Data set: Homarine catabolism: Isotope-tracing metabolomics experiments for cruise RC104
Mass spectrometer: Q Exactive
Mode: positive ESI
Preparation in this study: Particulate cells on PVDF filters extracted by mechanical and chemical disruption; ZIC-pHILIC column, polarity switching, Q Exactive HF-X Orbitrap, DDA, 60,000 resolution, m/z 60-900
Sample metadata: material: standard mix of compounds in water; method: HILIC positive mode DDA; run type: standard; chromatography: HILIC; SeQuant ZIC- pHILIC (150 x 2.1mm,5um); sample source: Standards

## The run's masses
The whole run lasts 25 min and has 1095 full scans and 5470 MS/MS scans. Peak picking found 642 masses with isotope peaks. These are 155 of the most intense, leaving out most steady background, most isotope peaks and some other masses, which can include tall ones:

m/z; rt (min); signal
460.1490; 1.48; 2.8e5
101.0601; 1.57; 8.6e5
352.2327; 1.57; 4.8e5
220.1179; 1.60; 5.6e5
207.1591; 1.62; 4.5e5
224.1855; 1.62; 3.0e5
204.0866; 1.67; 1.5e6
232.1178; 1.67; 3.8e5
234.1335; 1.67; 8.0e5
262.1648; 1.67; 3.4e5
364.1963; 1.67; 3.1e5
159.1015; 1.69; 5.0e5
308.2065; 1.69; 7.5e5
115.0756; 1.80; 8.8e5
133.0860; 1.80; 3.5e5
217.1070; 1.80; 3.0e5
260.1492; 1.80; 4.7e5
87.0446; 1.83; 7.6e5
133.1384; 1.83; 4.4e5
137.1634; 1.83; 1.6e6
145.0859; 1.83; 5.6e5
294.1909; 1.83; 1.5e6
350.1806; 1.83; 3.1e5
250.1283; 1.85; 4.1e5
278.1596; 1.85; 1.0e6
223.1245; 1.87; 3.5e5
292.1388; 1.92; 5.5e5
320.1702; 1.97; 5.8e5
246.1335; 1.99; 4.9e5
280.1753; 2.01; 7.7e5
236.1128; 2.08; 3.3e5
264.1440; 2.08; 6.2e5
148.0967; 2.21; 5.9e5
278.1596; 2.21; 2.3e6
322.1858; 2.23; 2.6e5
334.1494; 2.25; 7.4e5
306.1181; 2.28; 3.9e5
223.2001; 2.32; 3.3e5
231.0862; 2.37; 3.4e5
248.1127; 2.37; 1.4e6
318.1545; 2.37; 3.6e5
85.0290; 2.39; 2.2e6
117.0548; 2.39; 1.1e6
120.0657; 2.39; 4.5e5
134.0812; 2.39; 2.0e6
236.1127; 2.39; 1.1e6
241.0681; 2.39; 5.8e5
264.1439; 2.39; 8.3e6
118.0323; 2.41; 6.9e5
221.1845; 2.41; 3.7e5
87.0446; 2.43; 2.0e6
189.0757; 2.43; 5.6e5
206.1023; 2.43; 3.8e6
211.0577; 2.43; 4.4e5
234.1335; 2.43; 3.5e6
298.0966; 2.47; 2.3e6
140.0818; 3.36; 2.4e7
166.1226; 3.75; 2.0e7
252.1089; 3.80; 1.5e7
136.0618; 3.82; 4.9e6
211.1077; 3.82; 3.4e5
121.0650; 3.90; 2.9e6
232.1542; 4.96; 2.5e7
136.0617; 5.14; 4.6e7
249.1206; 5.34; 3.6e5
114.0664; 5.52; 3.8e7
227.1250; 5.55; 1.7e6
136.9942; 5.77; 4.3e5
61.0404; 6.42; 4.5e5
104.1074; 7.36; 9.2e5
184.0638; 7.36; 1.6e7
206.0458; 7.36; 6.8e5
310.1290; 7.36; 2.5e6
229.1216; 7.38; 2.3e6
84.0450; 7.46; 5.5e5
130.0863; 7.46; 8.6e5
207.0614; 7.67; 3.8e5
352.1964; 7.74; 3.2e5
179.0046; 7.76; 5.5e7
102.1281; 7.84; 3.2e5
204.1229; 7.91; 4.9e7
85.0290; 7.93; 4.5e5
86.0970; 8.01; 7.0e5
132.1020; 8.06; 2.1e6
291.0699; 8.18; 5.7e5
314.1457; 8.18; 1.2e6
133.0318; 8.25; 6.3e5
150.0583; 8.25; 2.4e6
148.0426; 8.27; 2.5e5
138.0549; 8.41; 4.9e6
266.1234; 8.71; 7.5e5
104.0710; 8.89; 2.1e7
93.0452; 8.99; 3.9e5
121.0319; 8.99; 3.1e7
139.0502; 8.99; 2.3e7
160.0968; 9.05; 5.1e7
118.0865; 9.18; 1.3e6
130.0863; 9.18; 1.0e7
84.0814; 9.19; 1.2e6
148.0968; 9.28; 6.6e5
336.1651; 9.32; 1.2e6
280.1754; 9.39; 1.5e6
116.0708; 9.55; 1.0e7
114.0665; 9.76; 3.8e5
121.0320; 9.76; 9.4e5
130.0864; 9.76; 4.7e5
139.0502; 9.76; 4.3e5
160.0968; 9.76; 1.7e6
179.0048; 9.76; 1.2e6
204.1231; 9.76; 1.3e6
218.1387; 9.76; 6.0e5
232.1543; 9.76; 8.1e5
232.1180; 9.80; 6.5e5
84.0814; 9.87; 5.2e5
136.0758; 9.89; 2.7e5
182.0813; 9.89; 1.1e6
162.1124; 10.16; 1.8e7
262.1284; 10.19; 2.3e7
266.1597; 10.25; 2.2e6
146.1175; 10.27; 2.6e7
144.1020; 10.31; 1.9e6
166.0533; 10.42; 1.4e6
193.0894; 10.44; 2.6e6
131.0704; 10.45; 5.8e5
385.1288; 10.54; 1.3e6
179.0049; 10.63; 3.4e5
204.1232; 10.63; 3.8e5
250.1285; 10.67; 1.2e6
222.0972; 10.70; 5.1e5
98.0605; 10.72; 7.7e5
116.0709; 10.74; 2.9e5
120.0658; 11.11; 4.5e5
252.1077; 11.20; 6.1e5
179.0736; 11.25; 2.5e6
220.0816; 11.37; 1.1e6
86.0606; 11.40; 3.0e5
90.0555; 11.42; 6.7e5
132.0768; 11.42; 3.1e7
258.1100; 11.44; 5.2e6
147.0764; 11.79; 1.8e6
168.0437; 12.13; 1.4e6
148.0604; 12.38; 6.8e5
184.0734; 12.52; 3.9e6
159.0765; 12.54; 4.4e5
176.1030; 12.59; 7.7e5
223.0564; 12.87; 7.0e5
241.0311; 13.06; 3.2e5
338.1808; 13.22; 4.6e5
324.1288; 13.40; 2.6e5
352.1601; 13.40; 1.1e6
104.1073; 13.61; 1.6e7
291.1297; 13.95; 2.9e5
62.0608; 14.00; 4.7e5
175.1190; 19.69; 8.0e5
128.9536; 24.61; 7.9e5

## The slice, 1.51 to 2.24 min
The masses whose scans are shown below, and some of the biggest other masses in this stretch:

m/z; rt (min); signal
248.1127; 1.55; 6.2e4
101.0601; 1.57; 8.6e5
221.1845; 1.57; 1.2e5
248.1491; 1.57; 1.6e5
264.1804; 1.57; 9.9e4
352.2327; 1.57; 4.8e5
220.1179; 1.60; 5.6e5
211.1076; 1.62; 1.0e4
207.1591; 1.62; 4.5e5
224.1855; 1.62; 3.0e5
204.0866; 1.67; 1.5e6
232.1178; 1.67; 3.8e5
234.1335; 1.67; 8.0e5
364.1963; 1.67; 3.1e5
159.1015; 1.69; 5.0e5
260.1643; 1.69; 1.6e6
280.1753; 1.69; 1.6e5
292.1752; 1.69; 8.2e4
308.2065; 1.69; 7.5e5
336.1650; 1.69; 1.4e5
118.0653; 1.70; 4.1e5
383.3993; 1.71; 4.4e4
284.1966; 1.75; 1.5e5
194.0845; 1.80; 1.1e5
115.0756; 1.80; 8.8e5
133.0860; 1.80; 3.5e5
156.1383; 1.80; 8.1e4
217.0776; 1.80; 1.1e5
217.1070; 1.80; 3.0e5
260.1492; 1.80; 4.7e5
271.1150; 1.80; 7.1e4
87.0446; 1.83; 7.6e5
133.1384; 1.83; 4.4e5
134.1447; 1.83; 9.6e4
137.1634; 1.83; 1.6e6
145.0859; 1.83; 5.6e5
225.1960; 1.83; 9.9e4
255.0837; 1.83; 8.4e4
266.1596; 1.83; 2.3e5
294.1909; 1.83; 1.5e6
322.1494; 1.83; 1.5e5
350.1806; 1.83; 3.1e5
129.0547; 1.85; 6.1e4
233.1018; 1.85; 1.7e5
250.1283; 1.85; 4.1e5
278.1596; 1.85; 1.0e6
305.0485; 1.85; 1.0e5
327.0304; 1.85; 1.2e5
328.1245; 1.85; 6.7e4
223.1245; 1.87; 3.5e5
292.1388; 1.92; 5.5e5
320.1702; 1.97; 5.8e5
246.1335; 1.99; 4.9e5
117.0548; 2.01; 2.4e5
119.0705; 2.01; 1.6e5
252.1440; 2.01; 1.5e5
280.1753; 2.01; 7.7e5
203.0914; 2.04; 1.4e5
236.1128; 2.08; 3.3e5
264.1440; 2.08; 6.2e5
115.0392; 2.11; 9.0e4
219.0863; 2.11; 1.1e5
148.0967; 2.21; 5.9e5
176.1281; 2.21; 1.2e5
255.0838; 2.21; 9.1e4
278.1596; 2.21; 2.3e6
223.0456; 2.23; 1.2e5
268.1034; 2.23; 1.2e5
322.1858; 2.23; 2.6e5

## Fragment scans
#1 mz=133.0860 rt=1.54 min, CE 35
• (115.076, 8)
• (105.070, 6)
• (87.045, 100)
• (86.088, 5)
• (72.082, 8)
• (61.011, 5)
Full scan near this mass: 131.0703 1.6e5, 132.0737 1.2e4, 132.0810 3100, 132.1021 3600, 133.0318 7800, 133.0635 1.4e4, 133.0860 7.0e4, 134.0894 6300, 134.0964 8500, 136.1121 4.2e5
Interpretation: The ion is C6H13O3+. May be an in-source fragment.
Assigned peaks: 87.045: C4H7O2+ (C2H6O lost); 115.076: C6H11O2+ (H2O lost)

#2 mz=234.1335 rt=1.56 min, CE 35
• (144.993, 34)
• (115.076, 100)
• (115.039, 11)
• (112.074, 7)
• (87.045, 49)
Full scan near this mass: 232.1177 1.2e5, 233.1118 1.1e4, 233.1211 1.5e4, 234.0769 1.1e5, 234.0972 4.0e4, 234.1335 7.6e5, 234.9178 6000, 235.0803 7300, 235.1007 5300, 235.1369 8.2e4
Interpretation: The ion is C10H20NO5+.
Assigned peaks: 87.045: C4H7O2+; 115.039: C5H7O3+; 115.076: C6H11O2+

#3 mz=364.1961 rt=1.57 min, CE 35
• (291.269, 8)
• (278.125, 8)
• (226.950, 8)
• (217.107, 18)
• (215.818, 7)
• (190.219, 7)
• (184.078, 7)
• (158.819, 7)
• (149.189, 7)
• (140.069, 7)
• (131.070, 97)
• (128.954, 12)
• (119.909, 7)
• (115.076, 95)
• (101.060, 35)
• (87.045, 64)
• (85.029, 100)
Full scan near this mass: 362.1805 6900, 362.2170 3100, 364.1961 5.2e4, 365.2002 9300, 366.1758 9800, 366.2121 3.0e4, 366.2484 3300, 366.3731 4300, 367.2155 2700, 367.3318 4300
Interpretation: Tentatively C=CC(=O)OCCOCCOCCOCCOCCOC(=O)C=C (C16H26O8, [M+NH4]+). A better scan would help confirm this.
Structure candidates for C16H26O8 [M+NH4]+, most likely first: C=CC(=O)OCCOCCOCCOCCOCCOC(=O)C=C, p=64%; other, p=36%
Assigned peaks: 85.029: C4H5O2+; 87.045: C4H7O2+; 101.060: C5H9O2+; 115.076: C6H11O2+; 131.070: C6H11O3+; 217.107: C10H17O5+

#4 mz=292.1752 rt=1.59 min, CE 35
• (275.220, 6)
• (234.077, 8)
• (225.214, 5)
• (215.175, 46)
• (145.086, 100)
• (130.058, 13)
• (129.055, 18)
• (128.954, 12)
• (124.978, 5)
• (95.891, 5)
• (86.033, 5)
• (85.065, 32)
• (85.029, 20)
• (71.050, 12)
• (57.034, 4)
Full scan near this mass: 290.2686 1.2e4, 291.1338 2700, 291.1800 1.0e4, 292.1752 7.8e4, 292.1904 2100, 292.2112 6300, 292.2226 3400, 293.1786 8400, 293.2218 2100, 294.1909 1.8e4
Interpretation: Low-mass fragments fit 145.086 C7H13O3+, 129.055 C6H9O3+, 85.065 C5H9O+, 85.029 C4H5O2+, 71.050 C4H7O+.

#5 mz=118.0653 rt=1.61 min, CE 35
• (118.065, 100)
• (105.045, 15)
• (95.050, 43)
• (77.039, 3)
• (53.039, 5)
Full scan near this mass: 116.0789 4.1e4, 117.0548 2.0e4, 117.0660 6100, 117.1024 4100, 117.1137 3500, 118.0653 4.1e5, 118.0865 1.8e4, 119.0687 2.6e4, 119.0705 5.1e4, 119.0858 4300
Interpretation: Ion formula probably C8H8N+.

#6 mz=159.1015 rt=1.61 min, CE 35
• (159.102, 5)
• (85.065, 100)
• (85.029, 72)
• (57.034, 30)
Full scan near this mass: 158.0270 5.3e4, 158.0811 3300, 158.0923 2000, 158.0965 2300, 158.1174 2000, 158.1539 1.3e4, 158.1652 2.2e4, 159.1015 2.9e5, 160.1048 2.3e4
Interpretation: The ion is C8H15O3+.
Assigned peaks: 57.034: C3H5O+; 85.029: C4H5O2+ (C4H10O lost); 85.065: C5H9O+ (C3H6O2 lost); 159.102: C8H15O3+ (precursor)

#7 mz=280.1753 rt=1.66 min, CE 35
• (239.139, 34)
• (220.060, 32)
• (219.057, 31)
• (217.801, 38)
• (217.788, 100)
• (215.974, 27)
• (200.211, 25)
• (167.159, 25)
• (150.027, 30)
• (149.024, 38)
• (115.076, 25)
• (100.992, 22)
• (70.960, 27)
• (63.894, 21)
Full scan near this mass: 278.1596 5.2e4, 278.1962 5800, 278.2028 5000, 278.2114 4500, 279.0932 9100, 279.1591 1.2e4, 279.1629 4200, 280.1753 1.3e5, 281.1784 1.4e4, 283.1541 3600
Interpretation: The ion is C12H26NO6+. A better scan would help confirm this. Much of the strong signal is not assigned to this ion.

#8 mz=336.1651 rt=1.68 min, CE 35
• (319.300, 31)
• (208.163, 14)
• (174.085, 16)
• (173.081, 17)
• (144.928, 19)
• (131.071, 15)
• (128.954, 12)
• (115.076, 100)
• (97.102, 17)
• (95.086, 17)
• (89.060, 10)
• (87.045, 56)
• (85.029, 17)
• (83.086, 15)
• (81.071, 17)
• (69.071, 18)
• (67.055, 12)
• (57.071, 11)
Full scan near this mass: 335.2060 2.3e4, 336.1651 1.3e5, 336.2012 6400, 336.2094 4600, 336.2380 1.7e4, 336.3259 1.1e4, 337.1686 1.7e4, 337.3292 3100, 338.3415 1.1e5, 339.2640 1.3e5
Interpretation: Ion formula probably C14H26NO8+. Another ion of the same compound would help confirm this.
Assigned peaks: 57.071: C4H9+; 67.055: C5H7+; 69.071: C5H9+; 81.071: C6H9+; 83.086: C6H11+; 85.029: C4H5O2+; 87.045: C4H7O2+; 89.060: C4H9O2+; 95.086: C7H11+; 97.102: C7H13+; 115.076: C6H11O2+; 131.071: C6H11O3+; 173.081: C8H13O4+

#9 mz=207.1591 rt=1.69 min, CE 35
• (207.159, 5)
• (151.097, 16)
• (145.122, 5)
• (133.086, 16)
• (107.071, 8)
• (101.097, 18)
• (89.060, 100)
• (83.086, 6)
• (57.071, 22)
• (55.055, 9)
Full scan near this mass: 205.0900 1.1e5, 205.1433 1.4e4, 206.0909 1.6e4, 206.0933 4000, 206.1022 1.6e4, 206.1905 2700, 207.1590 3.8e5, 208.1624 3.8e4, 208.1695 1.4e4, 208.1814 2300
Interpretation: The ion is C10H23O4+.
Assigned peaks: 55.055: C4H7+; 57.071: C4H9+; 83.086: C6H11+; 89.060: C4H9O2+; 101.097: C6H13O+; 107.071: C4H11O3+; 133.086: C6H13O3+ (C4H10O lost); 145.122: C8H17O2+ (C2H6O2 lost); 151.097: C6H15O4+ (C4H8 lost); 207.159: C10H23O4+ (precursor)

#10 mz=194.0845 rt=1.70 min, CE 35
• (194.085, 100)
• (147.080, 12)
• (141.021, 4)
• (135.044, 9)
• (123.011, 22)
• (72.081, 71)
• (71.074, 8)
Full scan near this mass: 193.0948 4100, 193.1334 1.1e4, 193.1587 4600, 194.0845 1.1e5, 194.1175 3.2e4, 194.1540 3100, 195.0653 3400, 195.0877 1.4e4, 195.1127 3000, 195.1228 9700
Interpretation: Ion formula probably C7H16NO3S+.
Assigned peaks: 72.081: C4H10N+; 123.011: C3H7O3S+ (C4H9N lost); 194.085: C7H16NO3S+ (precursor)

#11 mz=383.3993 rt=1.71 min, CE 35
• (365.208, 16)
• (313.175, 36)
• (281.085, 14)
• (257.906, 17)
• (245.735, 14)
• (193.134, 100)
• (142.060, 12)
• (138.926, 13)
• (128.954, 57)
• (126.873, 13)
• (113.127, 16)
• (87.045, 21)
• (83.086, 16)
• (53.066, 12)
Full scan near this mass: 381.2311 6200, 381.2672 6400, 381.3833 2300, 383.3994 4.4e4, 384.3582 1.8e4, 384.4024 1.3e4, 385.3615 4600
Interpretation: Low-mass fragments fit 87.045 C4H7O2+, 83.086 C6H11+.

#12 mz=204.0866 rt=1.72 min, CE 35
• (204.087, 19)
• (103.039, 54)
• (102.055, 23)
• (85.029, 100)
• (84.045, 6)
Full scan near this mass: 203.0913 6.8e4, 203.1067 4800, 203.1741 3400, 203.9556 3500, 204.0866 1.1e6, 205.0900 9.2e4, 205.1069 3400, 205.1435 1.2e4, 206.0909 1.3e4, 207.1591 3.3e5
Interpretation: The ion is C8H14NO5+.
Assigned peaks: 84.045: C4H6NO+; 85.029: C4H5O2+; 102.055: C4H8NO2+; 103.039: C4H7O3+; 204.087: C8H14NO5+ (precursor)

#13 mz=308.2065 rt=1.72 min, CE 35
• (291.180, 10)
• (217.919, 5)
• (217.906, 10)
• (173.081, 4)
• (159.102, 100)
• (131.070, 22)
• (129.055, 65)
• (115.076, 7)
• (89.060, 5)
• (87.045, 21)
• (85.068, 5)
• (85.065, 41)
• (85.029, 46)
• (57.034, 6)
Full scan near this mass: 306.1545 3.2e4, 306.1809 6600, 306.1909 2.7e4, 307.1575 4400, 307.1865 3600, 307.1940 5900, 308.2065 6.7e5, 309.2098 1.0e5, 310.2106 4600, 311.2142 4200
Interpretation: Likely formula C14H26O6 ([M+NH4]+, ion C14H30NO6+).
Structure candidates for C14H26O6 [M+NH4]+, most likely first: 2-[2-(2-butoxyethoxy)ethoxy]ethyl 3-oxobutanoate, CCCCOCCOCCOCCOC(=O)CC(C)=O, p=18%; other, p=82%
Assigned peaks: 57.034: C3H5O+; 85.029: C4H5O2+; 85.065: C5H9O+; 87.045: C4H7O2+; 89.060: C4H9O2+; 115.076: C6H11O2+; 129.055: C6H9O3+; 131.070: C6H11O3+; 159.102: C8H15O3+

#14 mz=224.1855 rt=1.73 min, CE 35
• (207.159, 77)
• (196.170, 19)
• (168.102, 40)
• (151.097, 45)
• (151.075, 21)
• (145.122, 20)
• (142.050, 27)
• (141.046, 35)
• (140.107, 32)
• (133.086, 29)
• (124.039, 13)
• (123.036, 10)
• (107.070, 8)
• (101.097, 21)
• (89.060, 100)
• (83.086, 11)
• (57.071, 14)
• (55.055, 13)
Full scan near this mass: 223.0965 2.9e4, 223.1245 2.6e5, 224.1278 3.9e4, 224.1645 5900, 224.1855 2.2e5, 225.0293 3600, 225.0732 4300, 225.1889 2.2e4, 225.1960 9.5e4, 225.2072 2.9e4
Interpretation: The ion is C10H26NO4+. Likely class: Organooxygen compounds.
Assigned peaks: 55.055: C4H7+; 57.071: C4H9+; 83.086: C6H11+; 89.060: C4H9O2+; 101.097: C6H13O+; 107.070: C4H11O3+; 145.122: C8H17O2+; 151.097: C6H15O4+ (C4H11N lost); 207.159: C10H23O4+ (NH3 lost)

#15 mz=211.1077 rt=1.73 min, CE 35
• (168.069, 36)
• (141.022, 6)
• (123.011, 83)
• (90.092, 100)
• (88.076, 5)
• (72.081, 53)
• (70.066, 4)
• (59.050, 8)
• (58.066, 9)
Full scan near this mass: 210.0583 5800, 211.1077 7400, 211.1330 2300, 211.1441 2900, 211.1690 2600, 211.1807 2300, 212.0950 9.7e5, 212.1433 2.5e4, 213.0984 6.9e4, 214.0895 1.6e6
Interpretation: Low-mass fragments fit 90.092 C4H12NO+, 88.076 C4H10NO+, 72.081 C4H10N+. The spectrum may be mixed.

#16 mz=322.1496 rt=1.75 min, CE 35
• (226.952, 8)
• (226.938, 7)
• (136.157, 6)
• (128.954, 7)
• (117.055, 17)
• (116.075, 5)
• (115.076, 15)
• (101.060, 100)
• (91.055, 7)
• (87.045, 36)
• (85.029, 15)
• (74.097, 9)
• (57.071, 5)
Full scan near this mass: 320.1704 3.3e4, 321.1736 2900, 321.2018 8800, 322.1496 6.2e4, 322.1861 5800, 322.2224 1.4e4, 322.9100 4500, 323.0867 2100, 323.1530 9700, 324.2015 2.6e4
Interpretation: Ion formula probably C13H24NO8+.
Assigned peaks: 57.071: C4H9+; 85.029: C4H5O2+; 87.045: C4H7O2+; 91.055: C7H7+; 101.060: C5H9O2+; 115.076: C6H11O2+; 117.055: C5H9O3+

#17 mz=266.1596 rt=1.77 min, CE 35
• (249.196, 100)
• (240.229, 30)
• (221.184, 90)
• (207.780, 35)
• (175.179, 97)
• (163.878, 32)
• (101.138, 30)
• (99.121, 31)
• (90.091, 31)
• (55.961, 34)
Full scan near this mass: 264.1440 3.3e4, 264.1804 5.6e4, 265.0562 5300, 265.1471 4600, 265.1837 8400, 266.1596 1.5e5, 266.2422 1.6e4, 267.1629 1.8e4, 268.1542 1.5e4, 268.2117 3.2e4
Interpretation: Ion formula probably C11H24NO6+. Another ion of the same compound would help confirm this. Much of the strong signal is not assigned to this ion.

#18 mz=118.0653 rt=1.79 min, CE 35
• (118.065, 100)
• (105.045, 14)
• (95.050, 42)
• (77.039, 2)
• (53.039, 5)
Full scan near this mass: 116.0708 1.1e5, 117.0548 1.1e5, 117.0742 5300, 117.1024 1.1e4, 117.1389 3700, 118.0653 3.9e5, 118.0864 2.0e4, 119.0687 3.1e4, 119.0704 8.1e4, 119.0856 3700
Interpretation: Ion formula probably C8H8N+.

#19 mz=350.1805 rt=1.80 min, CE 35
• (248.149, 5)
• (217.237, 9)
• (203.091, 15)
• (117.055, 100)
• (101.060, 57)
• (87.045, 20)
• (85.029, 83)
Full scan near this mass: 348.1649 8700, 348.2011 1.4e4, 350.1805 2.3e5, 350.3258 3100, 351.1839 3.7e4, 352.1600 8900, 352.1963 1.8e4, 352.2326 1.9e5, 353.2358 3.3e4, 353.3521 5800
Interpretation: Ion formula probably C15H28NO8+.
Assigned peaks: 85.029: C4H5O2+; 87.045: C4H7O2+; 101.060: C5H9O2+; 117.055: C5H9O3+; 203.091: C9H15O5+; 248.149: C11H22NO5+

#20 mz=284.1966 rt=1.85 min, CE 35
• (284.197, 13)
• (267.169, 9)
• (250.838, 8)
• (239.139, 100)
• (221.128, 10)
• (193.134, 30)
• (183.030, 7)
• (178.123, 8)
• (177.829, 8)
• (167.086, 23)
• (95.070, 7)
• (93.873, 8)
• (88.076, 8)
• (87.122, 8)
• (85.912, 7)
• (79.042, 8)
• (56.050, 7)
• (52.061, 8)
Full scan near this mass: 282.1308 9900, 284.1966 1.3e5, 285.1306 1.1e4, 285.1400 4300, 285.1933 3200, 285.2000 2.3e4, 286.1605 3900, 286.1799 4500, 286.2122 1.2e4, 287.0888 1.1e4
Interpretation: Ion formula probably C14H26N3O3+. Another ion of the same compound would help confirm this.
Assigned peaks: 56.050: C3H6N+; 88.076: C4H10NO+; 178.123: C11H16NO+; 193.134: C11H17N2O+ (C3H9NO2 lost); 239.139: C12H19N2O3+ (C2H7N lost); 284.197: C14H26N3O3+ (precursor)

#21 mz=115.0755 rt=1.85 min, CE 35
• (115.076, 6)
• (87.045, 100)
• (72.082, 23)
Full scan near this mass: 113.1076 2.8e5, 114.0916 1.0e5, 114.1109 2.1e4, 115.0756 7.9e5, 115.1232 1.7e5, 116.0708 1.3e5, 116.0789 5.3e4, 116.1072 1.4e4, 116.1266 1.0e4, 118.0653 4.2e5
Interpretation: The ion is C6H11O2+.
Structure candidates for C6H10O2 [M+H]+, most likely first: Ethyl crotonate, CC=CC(=O)OCC, p=20%; Ethyl methacrylate, C=C(C)C(=O)OCC, p=5%; other, p=75%
Assigned peaks: 87.045: C4H7O2+ (C2H4 lost); 115.076: C6H11O2+ (precursor)

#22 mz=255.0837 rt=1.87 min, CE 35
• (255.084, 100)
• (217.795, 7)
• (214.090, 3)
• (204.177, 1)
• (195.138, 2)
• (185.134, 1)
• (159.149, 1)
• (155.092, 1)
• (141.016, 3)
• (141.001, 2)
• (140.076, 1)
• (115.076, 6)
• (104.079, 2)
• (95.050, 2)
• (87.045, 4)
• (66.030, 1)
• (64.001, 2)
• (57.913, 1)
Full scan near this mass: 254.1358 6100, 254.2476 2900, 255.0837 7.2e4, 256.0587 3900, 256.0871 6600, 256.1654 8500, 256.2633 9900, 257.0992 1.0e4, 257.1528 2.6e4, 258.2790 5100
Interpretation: The ion is C10H16NaO6+. A better scan would help confirm this.

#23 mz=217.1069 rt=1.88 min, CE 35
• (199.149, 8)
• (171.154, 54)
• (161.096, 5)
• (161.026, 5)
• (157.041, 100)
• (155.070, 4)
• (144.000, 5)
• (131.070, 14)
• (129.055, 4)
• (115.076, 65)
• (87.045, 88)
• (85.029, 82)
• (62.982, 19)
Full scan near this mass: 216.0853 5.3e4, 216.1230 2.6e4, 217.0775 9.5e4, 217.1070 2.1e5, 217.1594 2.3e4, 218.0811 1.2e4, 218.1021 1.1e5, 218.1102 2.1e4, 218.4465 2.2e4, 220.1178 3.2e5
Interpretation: The ion is C10H17O5+. A better scan would help confirm this.
Assigned peaks: 85.029: C4H5O2+; 87.045: C4H7O2+; 115.076: C6H11O2+; 129.055: C6H9O3+ (C4H8O2 lost); 131.070: C6H11O3+ (C4H6O2 lost); 155.070: C8H11O3+ (C2H6O2 lost)

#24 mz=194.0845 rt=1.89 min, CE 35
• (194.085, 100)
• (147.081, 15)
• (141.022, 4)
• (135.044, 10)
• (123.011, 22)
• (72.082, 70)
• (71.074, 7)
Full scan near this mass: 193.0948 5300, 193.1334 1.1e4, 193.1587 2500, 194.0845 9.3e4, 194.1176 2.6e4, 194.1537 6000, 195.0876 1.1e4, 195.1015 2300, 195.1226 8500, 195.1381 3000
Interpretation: Ion formula probably C7H16NO3S+.
Assigned peaks: 72.082: C4H10N+; 123.011: C3H7O3S+ (C4H9N lost); 194.085: C7H16NO3S+ (precursor)

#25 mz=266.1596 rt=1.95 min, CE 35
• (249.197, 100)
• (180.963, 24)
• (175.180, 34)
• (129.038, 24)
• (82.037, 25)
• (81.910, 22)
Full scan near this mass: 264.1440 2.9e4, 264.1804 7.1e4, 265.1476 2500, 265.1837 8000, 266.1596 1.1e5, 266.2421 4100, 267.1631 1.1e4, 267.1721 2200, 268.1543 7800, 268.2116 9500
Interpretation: The ion is C11H24NO6+. A better scan would help confirm this. Much of the strong signal is not assigned to this ion.

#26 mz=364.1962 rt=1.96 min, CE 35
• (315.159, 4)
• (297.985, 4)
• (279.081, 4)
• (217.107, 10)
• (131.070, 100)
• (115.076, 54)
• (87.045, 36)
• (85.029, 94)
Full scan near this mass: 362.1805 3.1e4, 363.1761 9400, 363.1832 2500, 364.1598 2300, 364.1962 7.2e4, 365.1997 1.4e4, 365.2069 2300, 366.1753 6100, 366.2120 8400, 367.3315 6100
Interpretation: Ion formula probably C16H30NO8+. Another ion of the same compound would help confirm this.
Assigned peaks: 85.029: C4H5O2+; 87.045: C4H7O2+; 115.076: C6H11O2+; 131.070: C6H11O3+; 217.107: C10H17O5+

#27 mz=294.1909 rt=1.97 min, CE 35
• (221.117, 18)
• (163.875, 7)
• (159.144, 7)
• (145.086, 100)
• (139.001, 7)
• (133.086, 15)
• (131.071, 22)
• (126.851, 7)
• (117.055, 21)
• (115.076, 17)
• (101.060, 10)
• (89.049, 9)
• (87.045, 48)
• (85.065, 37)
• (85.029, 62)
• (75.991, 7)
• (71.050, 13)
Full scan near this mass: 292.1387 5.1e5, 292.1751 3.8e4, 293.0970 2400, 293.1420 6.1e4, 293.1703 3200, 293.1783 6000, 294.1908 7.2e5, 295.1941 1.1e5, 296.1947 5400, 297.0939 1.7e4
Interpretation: The ion is C13H28NO6+.
Assigned peaks: 71.050: C4H7O+; 85.029: C4H5O2+; 85.065: C5H9O+; 87.045: C4H7O2+; 101.060: C5H9O2+; 115.076: C6H11O2+; 117.055: C5H9O3+; 131.071: C6H11O3+; 133.086: C6H13O3+; 145.086: C7H13O3+

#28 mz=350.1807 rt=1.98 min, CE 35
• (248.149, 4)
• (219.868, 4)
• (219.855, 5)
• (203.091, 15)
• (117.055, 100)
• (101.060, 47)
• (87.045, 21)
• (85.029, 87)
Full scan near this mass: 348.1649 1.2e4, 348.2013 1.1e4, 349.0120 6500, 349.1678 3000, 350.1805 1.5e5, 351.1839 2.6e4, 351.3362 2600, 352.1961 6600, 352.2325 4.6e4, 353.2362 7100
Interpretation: Ion formula probably C15H28NO8+.
Assigned peaks: 85.029: C4H5O2+; 87.045: C4H7O2+; 101.060: C5H9O2+; 117.055: C5H9O3+; 203.091: C9H15O5+

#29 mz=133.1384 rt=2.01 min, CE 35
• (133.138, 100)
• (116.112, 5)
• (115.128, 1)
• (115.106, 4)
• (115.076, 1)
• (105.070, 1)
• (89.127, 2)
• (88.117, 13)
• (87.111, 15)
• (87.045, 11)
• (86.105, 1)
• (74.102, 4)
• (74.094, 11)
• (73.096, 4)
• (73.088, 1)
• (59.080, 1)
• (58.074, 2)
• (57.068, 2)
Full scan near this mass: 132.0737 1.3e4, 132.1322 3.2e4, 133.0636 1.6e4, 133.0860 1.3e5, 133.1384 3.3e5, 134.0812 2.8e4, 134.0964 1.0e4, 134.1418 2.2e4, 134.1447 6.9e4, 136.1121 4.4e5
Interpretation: Mass differences fit NH3 to 116.112, CH3NO to 88.117.

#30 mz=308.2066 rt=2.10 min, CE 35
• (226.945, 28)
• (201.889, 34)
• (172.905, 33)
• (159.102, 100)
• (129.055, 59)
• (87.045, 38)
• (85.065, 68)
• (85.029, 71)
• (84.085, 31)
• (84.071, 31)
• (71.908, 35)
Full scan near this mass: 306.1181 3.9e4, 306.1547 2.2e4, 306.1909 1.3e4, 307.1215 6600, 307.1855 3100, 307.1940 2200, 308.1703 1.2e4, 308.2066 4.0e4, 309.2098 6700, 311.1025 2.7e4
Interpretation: Likely formula C14H26O6 ([M+NH4]+, ion C14H30NO6+). A better scan would help confirm this.
Structure candidates for C14H26O6 [M+NH4]+, most likely first: 2-[2-(2-butoxyethoxy)ethoxy]ethyl 3-oxobutanoate, CCCCOCCOCCOCCOC(=O)CC(C)=O, p=15%; other, p=85%
Assigned peaks: 85.029: C4H5O2+; 85.065: C5H9O+; 87.045: C4H7O2+; 129.055: C6H9O3+; 159.102: C8H15O3+

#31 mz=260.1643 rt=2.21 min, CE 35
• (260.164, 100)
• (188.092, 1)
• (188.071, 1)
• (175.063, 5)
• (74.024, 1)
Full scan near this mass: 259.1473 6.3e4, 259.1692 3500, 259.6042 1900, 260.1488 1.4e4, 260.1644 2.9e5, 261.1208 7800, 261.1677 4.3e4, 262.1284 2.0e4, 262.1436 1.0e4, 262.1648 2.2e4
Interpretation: Tentatively 2-heptyl-3-hydroxy-4(1H)-Quinolone, CCCCCCCc1nc2ccccc2c(O)c1O (C16H21NO2, [M+H]+).
Structure candidates for C16H21NO2 [M+H]+, most likely first: 2-heptyl-3-hydroxy-4(1H)-Quinolone, CCCCCCCc1nc2ccccc2c(O)c1O, p=67%; other, p=33%
Assigned peaks: 74.024: C2H4NO2+; 175.063: C10H9NO2+•; 188.071: C11H10NO2+ (C5H12 lost); 260.164: C16H22NO2+ (precursor)

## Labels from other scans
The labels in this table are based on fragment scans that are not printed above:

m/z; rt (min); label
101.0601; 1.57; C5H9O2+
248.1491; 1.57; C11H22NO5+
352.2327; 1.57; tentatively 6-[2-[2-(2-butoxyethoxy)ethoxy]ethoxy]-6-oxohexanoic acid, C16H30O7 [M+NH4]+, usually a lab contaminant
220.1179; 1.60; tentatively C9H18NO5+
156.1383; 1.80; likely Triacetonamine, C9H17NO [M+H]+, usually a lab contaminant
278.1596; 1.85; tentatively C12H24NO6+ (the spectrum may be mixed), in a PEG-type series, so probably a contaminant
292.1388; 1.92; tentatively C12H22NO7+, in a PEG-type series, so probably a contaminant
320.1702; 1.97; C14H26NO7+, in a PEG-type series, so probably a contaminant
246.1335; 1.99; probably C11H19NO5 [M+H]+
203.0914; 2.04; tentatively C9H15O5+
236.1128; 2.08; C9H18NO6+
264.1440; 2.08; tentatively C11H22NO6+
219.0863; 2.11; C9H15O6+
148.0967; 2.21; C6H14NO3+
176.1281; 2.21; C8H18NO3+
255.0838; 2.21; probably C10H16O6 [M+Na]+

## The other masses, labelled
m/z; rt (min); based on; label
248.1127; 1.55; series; probably a PEG-type polymer or detergent, in a series 44.026 Da apart in neutral mass
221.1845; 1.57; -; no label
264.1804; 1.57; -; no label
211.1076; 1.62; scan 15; no label
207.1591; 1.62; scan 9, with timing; C10H23O4+, probably an in-source fragment of the molecule that gives 224.1855 (C10H26NO4+)
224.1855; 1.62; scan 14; C10H26NO4+
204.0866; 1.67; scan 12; C8H14NO5+, in a PEG-type series, so probably a contaminant
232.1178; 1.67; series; probably a PEG-type polymer or detergent, in a series 44.026 Da apart in neutral mass
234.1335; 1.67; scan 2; C10H20NO5+, in a PEG-type series, so probably a contaminant
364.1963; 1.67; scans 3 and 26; tentatively C=CC(=O)OCCOCCOCCOCCOCCOC(=O)C=C, C16H26O8 [M+NH4]+, usually a lab contaminant
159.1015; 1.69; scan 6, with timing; C8H15O3+, probably an in-source fragment of the molecule that gives 308.2065 (C14H26O6)
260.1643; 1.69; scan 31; tentatively 2-heptyl-3-hydroxy-4(1H)-Quinolone, C16H21NO2 [M+H]+
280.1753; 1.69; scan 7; probably C12H26NO6+ (the spectrum may be mixed)
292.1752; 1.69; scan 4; no label
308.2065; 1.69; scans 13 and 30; probably C14H26O6 [M+NH4]+
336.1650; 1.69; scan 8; tentatively C14H26NO8+, in a PEG-type series, so probably a contaminant
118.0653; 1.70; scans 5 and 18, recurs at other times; tentatively C8H8N+ (perhaps background, or a peak's tail)
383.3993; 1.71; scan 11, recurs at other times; no label (perhaps background, or a peak's tail)
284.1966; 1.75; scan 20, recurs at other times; tentatively C14H26N3O3+ (perhaps background, or a peak's tail)
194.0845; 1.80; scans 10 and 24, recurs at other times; tentatively C7H16NO3S+ (perhaps background, or a peak's tail)
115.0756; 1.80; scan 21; C6H11O2+
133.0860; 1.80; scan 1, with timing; C6H13O3+, probably an in-source fragment of the molecule that gives 294.1909 (C13H28NO6+)
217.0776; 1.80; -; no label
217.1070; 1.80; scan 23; probably C10H17O5+, in a PEG-type series, so probably a contaminant
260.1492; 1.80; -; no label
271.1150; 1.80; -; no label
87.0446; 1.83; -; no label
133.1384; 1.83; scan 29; no label
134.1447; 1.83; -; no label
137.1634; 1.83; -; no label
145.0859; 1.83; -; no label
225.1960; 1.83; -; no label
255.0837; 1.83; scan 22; probably C10H16NaO6+, which with 233.1018 and 250.1283 fits [M+Na]+ of C10H16O6
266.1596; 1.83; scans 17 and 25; tentatively C11H24NO6+ (the spectrum may be mixed)
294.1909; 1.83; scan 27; C13H28NO6+
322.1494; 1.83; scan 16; tentatively C13H24NO8+
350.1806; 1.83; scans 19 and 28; tentatively C15H28NO8+, in a PEG-type series, so probably a contaminant
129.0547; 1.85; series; probably a PEG-type polymer or detergent, in a series 44.026 Da apart in neutral mass
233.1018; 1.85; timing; probably [M+H]+ of the molecule that gives 255.0837 (C10H16O6)
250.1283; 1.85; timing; probably [M+NH4]+ of the molecule that gives 255.0837 (C10H16O6)
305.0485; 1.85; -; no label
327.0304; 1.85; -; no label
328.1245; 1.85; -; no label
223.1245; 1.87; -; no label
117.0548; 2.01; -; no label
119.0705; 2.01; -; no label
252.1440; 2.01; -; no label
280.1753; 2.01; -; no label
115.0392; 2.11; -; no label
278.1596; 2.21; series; probably a PEG-type polymer or detergent, in a series 44.026 Da apart in neutral mass
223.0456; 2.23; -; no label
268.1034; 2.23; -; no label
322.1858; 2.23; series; probably a PEG-type polymer or detergent, in a series 44.026 Da apart in neutral mass

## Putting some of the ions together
- At 1.69 min, 2 masses probably come from one molecule, C14H26O6: 308.2065 [M+NH4]+ and 159.1015 fragment.
- At 1.83 min, 3 masses probably come from one molecule, C10H16O6: 255.0837 [M+Na]+, 233.1018 [M+H]+ and 250.1283 [M+NH4]+.